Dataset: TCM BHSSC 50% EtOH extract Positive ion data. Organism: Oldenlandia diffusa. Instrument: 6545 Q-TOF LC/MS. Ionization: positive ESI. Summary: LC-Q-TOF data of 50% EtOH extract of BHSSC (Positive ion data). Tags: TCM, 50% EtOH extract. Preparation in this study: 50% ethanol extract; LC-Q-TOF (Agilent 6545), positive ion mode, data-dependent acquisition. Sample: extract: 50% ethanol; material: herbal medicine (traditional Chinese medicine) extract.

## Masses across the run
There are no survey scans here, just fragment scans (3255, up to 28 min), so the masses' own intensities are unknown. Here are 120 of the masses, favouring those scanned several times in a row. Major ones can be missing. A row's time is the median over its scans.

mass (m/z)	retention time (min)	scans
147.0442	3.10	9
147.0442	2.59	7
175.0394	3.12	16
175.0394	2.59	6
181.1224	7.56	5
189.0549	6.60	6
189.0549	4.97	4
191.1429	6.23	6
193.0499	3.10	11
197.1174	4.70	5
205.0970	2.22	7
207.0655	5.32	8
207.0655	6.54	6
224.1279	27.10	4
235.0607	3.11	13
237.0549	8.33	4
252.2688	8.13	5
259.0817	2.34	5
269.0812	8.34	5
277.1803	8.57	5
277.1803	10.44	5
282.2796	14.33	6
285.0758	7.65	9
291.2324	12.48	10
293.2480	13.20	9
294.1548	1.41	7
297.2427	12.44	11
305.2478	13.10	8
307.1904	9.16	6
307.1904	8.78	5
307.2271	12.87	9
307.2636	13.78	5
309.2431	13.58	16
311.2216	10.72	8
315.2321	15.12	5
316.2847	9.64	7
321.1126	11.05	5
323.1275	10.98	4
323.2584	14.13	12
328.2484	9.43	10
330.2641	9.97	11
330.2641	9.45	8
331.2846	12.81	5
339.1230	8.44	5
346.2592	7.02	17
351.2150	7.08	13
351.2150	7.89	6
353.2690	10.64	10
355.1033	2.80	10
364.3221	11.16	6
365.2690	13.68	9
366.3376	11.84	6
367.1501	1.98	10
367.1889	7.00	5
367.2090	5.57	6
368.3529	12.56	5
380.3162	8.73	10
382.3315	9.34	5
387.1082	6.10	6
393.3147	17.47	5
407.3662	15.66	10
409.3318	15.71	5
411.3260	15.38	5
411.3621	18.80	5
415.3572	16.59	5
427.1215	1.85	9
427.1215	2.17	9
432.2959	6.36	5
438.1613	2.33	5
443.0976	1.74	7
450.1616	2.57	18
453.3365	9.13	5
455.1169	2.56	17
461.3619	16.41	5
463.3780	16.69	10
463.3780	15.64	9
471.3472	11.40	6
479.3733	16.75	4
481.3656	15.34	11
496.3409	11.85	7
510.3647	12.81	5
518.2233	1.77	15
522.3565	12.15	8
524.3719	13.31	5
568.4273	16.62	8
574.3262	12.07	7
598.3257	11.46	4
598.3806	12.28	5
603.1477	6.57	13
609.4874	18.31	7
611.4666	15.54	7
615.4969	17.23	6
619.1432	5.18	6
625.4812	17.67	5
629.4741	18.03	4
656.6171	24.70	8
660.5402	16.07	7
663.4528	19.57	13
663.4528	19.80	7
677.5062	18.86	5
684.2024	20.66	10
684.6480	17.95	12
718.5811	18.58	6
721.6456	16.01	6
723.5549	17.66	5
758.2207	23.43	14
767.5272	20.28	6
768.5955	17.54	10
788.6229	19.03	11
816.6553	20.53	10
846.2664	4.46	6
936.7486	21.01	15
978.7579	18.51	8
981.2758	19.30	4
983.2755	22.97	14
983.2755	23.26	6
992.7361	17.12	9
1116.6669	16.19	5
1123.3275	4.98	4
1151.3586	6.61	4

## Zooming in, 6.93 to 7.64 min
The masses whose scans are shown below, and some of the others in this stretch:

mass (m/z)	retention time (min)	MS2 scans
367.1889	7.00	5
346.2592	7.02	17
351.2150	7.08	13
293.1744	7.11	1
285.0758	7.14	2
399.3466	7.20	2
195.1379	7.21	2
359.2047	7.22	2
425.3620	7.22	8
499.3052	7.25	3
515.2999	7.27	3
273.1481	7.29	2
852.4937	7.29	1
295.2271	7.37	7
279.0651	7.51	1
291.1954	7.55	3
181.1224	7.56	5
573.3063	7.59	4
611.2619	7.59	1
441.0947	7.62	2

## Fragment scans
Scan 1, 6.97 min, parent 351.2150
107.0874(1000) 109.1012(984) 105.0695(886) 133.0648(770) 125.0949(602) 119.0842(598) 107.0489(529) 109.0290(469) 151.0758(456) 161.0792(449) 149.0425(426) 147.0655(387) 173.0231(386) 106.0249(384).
Ion formula probably C20H31O5+. A better scan would help confirm this. Estimated probability 0.77.
Peak assignments: 147.0655 C6H11O4+ | 133.0648 C9H9O+ | 125.0949 C8H13O+ | 119.0842 C9H11+ | 109.1012 C8H13+ | 109.0290 C6H5O2+ | 107.0489 C7H7O+ | 105.0695 C8H9+

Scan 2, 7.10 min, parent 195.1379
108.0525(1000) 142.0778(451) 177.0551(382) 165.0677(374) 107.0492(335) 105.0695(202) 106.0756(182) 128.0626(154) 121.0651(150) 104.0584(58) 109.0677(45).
Ion formula probably C12H19O2+. Much of the strong signal is not assigned to this ion.

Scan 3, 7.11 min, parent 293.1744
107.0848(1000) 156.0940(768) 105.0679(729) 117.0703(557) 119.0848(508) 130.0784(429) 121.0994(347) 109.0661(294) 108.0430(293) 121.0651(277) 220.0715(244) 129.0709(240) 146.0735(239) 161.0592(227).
C17H25O4+; most likely C17H24O4 as [M+H]+. No structure assigned.

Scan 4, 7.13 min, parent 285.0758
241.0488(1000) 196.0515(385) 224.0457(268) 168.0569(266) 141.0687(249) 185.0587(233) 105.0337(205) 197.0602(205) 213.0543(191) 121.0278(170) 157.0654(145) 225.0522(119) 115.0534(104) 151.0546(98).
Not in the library, but it fragments like 5,6-Dimethoxynaphtol[2,3-b]furan-4,9-dione (COc1ccc2c(c1OC)C(=O)c1ccoc1C2=O) offset by +26.0157 = +C2H2. So [M+H]+ of C16H12O5. Treat the relationship as a lead only.
Peak assignments: 241.0488 C14H9O4+ | 224.0457 C14H8O3+• | 213.0543 C13H9O3+ | 196.0515 C13H8O2+• | 185.0587 C12H9O2+ | 168.0569 C12H8O+• | 141.0687 C11H9+ | 121.0278 C7H5O2+ | 115.0534 C9H7+ | 105.0337 C7H5O+

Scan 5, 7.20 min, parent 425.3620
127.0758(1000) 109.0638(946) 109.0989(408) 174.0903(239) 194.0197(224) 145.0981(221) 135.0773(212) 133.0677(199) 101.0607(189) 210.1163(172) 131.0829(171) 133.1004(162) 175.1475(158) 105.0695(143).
Ion formula probably C26H49O4+.

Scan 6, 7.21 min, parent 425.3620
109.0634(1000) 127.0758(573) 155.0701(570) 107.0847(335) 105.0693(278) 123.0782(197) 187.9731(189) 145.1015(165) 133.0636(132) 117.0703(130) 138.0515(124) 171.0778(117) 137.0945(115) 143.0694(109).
Ion formula probably C26H49O4+. Estimated probability 0.87.
Peak assignments: 155.0701 C8H11O3+ | 145.1015 C11H13+ | 143.0694 C7H11O3+ | 133.0636 C9H9O+ | 127.0758 C7H11O2+ | 117.0703 C9H9+ | 107.0847 C8H11+ | 105.0693 C8H9+

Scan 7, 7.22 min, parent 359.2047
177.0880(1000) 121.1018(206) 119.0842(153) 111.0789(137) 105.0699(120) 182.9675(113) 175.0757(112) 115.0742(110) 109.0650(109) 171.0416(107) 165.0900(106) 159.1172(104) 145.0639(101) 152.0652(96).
By mass alone: 159.1172 C12H15+, 119.0842 C9H11+, 109.0650 C7H9O+, 105.0699 C8H9+.

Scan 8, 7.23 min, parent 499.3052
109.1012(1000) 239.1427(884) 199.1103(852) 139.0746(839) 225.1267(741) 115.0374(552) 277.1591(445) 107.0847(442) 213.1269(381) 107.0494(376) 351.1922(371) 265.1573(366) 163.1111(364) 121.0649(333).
Composition C30H43O6+; not identified further. Estimated probability 1.00.
Peak assignments: 351.1922 C23H27O3+ | 277.1591 C20H21O+ | 265.1573 C19H21O+ | 239.1427 C17H19O+ | 225.1267 C16H17O+ | 213.1269 C15H17O+ | 199.1103 C14H15O+ | 163.1111 C11H15O+ | 139.0746 C8H11O2+ | 121.0649 C8H9O+ | 109.1012 C8H13+ | 107.0847 C8H11+ | 107.0494 C7H7O+

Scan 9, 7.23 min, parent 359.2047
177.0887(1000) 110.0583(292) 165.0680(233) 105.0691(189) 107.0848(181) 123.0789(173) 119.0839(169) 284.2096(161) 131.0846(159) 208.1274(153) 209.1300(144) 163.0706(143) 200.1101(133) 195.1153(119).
By mass alone: 131.0846 C10H11+, 107.0848 C8H11+, 105.0691 C8H9+.

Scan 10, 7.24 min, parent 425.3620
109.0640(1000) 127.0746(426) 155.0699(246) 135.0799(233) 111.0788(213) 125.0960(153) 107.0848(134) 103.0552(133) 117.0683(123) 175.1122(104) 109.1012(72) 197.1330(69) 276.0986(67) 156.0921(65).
[M+H]+ of C26H48O4; best candidate, uncertain: DINCH, CC(C)CCCCCCOC(=O)C1CCCCC1C(=O)OCCCCCCC(C)C. Estimated probability 0.61. Class: Fatty Acyls.
Peak assignments: 175.1122 C12H15O+ | 155.0699 C8H11O3+ | 135.0799 C9H11O+ | 127.0746 C7H11O2+ | 125.0960 C8H13O+ | 109.1012 C8H13+ | 109.0640 C7H9O+ | 107.0848 C8H11+
Chance of each structure for C26H48O4 [M+H]+: DINCH, CC(C)CCCCCCOC(=O)C1CCCCC1C(=O)OCCCCCCC(C)C, p=61% | dinonyl cyclohexane-1,2-dicarboxylate, CCCCCCCCCOC(=O)C1CCCCC1C(=O)OCCCCCCCCC, p=8% | something else, p=31%

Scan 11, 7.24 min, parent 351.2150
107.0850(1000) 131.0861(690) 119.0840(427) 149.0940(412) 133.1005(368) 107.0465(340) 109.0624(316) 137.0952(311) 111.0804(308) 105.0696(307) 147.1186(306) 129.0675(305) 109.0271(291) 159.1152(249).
Ion formula probably C18H32NaO5+. This ion alone may not settle the call. Estimated probability 0.78.
Peak assignments: 149.0940 C8H14NaO+ | 137.0952 C9H13O+ | 111.0804 C7H11O+ | 109.0624 C5H10NaO+ | 109.0271 C6H5O2+ | 107.0850 C8H11+ | 107.0465 C5H8NaO+ | 105.0696 C8H9+

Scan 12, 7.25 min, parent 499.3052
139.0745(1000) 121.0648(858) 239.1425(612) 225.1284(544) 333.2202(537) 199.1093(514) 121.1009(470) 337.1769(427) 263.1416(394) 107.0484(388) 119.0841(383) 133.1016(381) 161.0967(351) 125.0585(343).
Ion formula probably C30H43O6+. Estimated probability 0.81.
Peak assignments: 337.1769 C22H25O3+ | 333.2202 C24H29O+ | 263.1416 C19H19O+ | 239.1425 C17H19O+ | 139.0745 C8H11O2+ | 125.0585 C7H9O2+ | 121.0648 C8H9O+ | 107.0484 C7H7O+

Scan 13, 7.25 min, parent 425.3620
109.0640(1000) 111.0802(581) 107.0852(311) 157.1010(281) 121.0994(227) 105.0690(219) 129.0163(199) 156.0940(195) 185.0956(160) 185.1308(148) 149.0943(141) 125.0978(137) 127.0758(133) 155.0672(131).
Ion formula probably C26H49O4+. Estimated probability 0.69.
Peak assignments: 185.1308 C14H17+ | 157.1010 C12H13+ | 127.0758 C7H11O2+ | 111.0802 C7H11O+ | 109.0640 C7H9O+ | 107.0852 C8H11+ | 105.0690 C8H9+
Chance of each structure for C26H48O4 [M+H]+: DINCH, CC(C)CCCCCCOC(=O)C1CCCCC1C(=O)OCCCCCCC(C)C, p=25% | something else, p=75%

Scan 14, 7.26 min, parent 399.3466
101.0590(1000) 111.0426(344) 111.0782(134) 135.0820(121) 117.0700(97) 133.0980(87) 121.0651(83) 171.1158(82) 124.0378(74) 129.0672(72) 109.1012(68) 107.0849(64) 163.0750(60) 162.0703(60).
C24H47O4+; most likely C24H46O4 as [M+H]+. No structure assigned. Estimated probability 0.73.
Peak assignments: 171.1158 C13H15+ | 121.0651 C8H9O+ | 117.0700 C9H9+ | 109.1012 C8H13+ | 107.0849 C8H11+ | 101.0590 C5H9O2+

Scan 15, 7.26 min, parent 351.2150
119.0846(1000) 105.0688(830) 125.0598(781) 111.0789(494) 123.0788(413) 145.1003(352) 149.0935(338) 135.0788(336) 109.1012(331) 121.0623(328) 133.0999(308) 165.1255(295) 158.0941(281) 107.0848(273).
Ion formula probably C18H32NaO5+. This ion alone may not settle the call. Estimated probability 0.75.
Peak assignments: 149.0935 C8H14NaO+ | 145.1003 C11H13+ | 125.0598 C7H9O2+ | 121.0623 C6H10NaO+ | 119.0846 C9H11+ | 109.1012 C8H13+ | 107.0848 C8H11+ | 105.0688 C8H9+

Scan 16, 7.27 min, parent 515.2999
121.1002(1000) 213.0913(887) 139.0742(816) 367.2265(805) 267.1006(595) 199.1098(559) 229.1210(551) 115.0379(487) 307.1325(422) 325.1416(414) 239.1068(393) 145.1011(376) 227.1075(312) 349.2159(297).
Ion formula probably C30H43O7+. Estimated probability 0.88.
Peak assignments: 367.2265 C24H31O3+ | 349.2159 C24H29O2+ | 325.1416 C20H21O4+ | 267.1006 C17H15O3+ | 239.1068 C16H15O2+ | 229.1210 C15H17O2+ | 213.0913 C14H13O2+ | 145.1011 C11H13+ | 139.0742 C8H11O2+ | 115.0379 C5H7O3+

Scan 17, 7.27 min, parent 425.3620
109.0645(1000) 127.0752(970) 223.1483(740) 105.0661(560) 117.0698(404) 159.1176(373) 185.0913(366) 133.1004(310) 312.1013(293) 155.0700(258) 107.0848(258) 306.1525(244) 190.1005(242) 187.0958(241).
[M+H]+ of C26H48O4; best candidate, uncertain: DINCH, CC(C)CCCCCCOC(=O)C1CCCCC1C(=O)OCCCCCCC(C)C.

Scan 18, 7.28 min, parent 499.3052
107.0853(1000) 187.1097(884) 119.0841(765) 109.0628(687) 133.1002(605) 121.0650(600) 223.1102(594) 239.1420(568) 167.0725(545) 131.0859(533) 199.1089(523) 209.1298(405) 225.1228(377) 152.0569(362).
Composition C30H43O6+; not identified further. A better scan would help confirm this.

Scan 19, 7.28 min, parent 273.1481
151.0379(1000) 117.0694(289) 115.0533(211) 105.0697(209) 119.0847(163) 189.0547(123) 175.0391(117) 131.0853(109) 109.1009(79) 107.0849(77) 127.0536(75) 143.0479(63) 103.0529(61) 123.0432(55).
Ion formula probably C17H21O3+. Estimated probability 0.82.
Peak assignments: 189.0547 C11H9O3+ | 175.0391 C10H7O3+ | 151.0379 C8H7O3+ | 143.0479 C10H7O+ | 131.0853 C10H11+ | 127.0536 C10H7+ | 123.0432 C7H7O2+ | 119.0847 C9H11+ | 117.0694 C9H9+ | 115.0533 C9H7+ | 109.1009 C8H13+ | 107.0849 C8H11+ | 105.0697 C8H9+ | 103.0529 C8H7+

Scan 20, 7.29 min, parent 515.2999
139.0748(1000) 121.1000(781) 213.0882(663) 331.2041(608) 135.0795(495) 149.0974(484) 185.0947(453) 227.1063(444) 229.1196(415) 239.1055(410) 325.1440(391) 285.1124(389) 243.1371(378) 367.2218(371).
Ion formula probably C30H43O7+. Estimated probability 0.80.
Peak assignments: 325.1440 C20H21O4+ | 285.1124 C17H17O4+ | 243.1371 C16H19O2+ | 239.1055 C16H15O2+ | 227.1063 C15H15O2+ | 185.0947 C13H13O+ | 139.0748 C8H11O2+ | 135.0795 C9H11O+

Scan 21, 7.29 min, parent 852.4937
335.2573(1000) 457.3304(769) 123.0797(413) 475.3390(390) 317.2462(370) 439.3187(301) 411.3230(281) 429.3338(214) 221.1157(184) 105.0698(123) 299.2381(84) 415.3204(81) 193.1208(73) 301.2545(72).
By mass alone: 105.0698 C8H9+.

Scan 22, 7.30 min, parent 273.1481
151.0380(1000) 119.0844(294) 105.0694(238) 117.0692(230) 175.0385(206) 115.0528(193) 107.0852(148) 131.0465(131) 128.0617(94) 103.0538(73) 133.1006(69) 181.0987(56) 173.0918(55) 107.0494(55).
Ion formula probably C17H21O3+. Estimated probability 0.82.
Peak assignments: 175.0385 C10H7O3+ | 151.0380 C8H7O3+ | 119.0844 C9H11+ | 117.0692 C9H9+ | 107.0852 C8H11+ | 107.0494 C7H7O+ | 105.0694 C8H9+ | 103.0538 C8H7+

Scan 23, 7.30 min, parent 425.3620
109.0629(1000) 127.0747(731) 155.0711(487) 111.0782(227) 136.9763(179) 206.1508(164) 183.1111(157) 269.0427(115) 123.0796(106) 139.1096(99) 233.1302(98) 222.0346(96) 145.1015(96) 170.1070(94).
Ion formula probably C26H49O4+. Much of the strong signal is not assigned to this ion.

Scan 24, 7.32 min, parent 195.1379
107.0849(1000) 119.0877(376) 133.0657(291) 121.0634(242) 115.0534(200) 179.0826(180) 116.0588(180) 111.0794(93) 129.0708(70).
C12H19O2+; most likely C12H18O2 as [M+H]+. No structure assigned. Estimated probability 0.89.
Peak assignments: 121.0634 C8H9O+ | 115.0534 C9H7+ | 111.0794 C7H11O+ | 107.0849 C8H11+
Chance of each structure for C12H18O2 [M+H]+: Myrtenyl acetate, CC(=O)OCC1=CCC2CC1C2(C)C, p=43% | something else, p=57%

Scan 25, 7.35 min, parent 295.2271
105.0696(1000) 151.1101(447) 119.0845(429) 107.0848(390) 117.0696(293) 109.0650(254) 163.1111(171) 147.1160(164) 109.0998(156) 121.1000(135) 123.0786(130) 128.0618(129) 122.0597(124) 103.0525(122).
C18H31O3+; most likely C18H30O3 as [M+H]+. No structure assigned. Estimated probability 0.95.
Peak assignments: 163.1111 C11H15O+ | 147.1160 C11H15+ | 128.0618 C10H8+• | 119.0845 C9H11+ | 117.0696 C9H9+ | 109.0998 C8H13+ | 109.0650 C7H9O+ | 107.0848 C8H11+ | 105.0696 C8H9+

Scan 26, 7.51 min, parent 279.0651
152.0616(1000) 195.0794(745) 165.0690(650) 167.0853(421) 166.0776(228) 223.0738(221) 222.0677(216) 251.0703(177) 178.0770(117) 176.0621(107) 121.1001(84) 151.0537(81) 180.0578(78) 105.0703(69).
Composition C17H11O4+; not identified further. Estimated probability 0.95.
Peak assignments: 251.0703 C16H11O3+ | 223.0738 C15H11O2+ | 222.0677 C15H10O2+• | 195.0794 C14H11O+ | 178.0770 C14H10+• | 176.0621 C14H8+• | 165.0690 C13H9+ | 152.0616 C12H8+• | 151.0537 C12H7+

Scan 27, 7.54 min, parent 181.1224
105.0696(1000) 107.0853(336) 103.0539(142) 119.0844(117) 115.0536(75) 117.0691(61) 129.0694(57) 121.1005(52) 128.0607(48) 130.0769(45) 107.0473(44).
C11H17O2+; most likely C11H16O2 as [M+H]+. No structure assigned. Estimated probability 0.93.
Peak assignments: 129.0694 C10H9+ | 119.0844 C9H11+ | 117.0691 C9H9+ | 115.0536 C9H7+ | 107.0853 C8H11+ | 105.0696 C8H9+ | 103.0539 C8H7+
Chance of each structure for C11H16O2 [M+H]+: Dihydroactinidiolide, CC1(C)CCCC2(C)OC(=O)C=C12, p=38% | something else, p=62%

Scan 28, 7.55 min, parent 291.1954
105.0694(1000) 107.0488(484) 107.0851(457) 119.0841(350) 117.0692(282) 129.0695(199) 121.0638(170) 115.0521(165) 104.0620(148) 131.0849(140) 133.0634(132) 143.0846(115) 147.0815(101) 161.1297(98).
Composition C18H27O3+; not identified further. Estimated probability 1.00.
Peak assignments: 143.0846 C11H11+ | 133.0634 C9H9O+ | 131.0849 C10H11+ | 129.0695 C10H9+ | 121.0638 C8H9O+ | 117.0692 C9H9+ | 107.0851 C8H11+ | 107.0488 C7H7O+ | 105.0694 C8H9+ | 104.0620 C8H8+•
Chance of each structure for C18H26O3 [M+H]+: CCC=CC=C1C(=O)C=CC1CCCCCCCC(=O)O, p=13% | something else, p=87%

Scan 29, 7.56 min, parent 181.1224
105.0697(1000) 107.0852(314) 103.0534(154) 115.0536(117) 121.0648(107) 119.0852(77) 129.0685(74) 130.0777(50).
C11H17O2+; most likely C11H16O2 as [M+H]+. No structure assigned. Estimated probability 0.93.
Peak assignments: 129.0685 C10H9+ | 121.0648 C8H9O+ | 119.0852 C9H11+ | 115.0536 C9H7+ | 107.0852 C8H11+ | 105.0697 C8H9+ | 103.0534 C8H7+
Chance of each structure for C11H16O2 [M+H]+: Dihydroactinidiolide, CC1(C)CCCC2(C)OC(=O)C=C12, p=38% | something else, p=62%

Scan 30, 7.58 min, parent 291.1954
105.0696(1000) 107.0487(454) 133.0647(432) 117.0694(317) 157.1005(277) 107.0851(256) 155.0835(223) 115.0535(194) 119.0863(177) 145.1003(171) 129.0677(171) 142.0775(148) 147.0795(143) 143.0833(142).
Composition C18H27O3+; not identified further. Estimated probability 0.97.
Peak assignments: 157.1005 C12H13+ | 147.0795 C10H11O+ | 145.1003 C11H13+ | 142.0775 C11H10+• | 133.0647 C9H9O+ | 117.0694 C9H9+ | 115.0535 C9H7+ | 107.0851 C8H11+ | 107.0487 C7H7O+ | 105.0696 C8H9+

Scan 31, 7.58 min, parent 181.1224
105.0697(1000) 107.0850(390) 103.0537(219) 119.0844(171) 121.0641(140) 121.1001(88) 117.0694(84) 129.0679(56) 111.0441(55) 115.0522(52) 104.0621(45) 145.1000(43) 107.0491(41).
Composition C11H17O2+; not identified further. Estimated probability 1.00.
Peak assignments: 145.1000 C11H13+ | 121.0641 C8H9O+ | 119.0844 C9H11+ | 117.0694 C9H9+ | 111.0441 C6H7O2+ | 107.0850 C8H11+ | 107.0491 C7H7O+ | 105.0697 C8H9+ | 103.0537 C8H7+

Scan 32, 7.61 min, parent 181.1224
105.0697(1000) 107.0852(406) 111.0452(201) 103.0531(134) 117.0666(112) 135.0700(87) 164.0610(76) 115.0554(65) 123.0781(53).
Composition C11H17O2+; not identified further. This ion alone may not settle the call. Estimated probability 0.98.
Peak assignments: 107.0852 C8H11+ | 105.0697 C8H9+ | 103.0531 C8H7+

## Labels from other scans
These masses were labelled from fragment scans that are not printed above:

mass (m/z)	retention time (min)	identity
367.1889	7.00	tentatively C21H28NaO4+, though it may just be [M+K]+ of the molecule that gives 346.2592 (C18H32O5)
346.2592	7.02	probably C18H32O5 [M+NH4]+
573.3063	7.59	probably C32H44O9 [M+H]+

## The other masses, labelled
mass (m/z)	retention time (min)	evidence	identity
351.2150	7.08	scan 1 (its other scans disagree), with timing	tentatively C20H31O5+, though it may just be [M+Na]+ of the molecule that gives 346.2592 (C18H32O5)
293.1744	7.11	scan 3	probably C17H24O4 [M+H]+
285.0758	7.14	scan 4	probably C16H12O5 [M+H]+
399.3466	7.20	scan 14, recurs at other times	probably C24H46O4 [M+H]+ (perhaps background, or a peak's tail)
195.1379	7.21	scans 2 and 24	probably C12H18O2 [M+H]+
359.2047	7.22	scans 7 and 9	no label
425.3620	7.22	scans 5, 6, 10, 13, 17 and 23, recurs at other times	tentatively DINCH, C26H48O4 [M+H]+, usually a lab contaminant (perhaps background, or a peak's tail)
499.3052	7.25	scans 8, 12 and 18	C30H43O6+
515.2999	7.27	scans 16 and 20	tentatively C30H43O7+
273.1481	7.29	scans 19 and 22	tentatively C17H21O3+
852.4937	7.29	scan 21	no label
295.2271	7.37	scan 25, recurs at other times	probably C18H30O3 [M+H]+ (perhaps background, or a peak's tail)
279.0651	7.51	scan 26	C17H11O4+
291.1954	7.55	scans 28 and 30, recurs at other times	C18H27O3+ (perhaps background, or a peak's tail)
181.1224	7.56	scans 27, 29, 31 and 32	probably C11H16O2 [M+H]+
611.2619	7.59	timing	probably [M+K]+ of the molecule that gives 573.3063 (C32H44O9)
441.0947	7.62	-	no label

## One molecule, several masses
- At 7.59 min, 2 masses probably come from one molecule, C32H44O9: 573.3063 [M+H]+ and 611.2619 [M+K]+.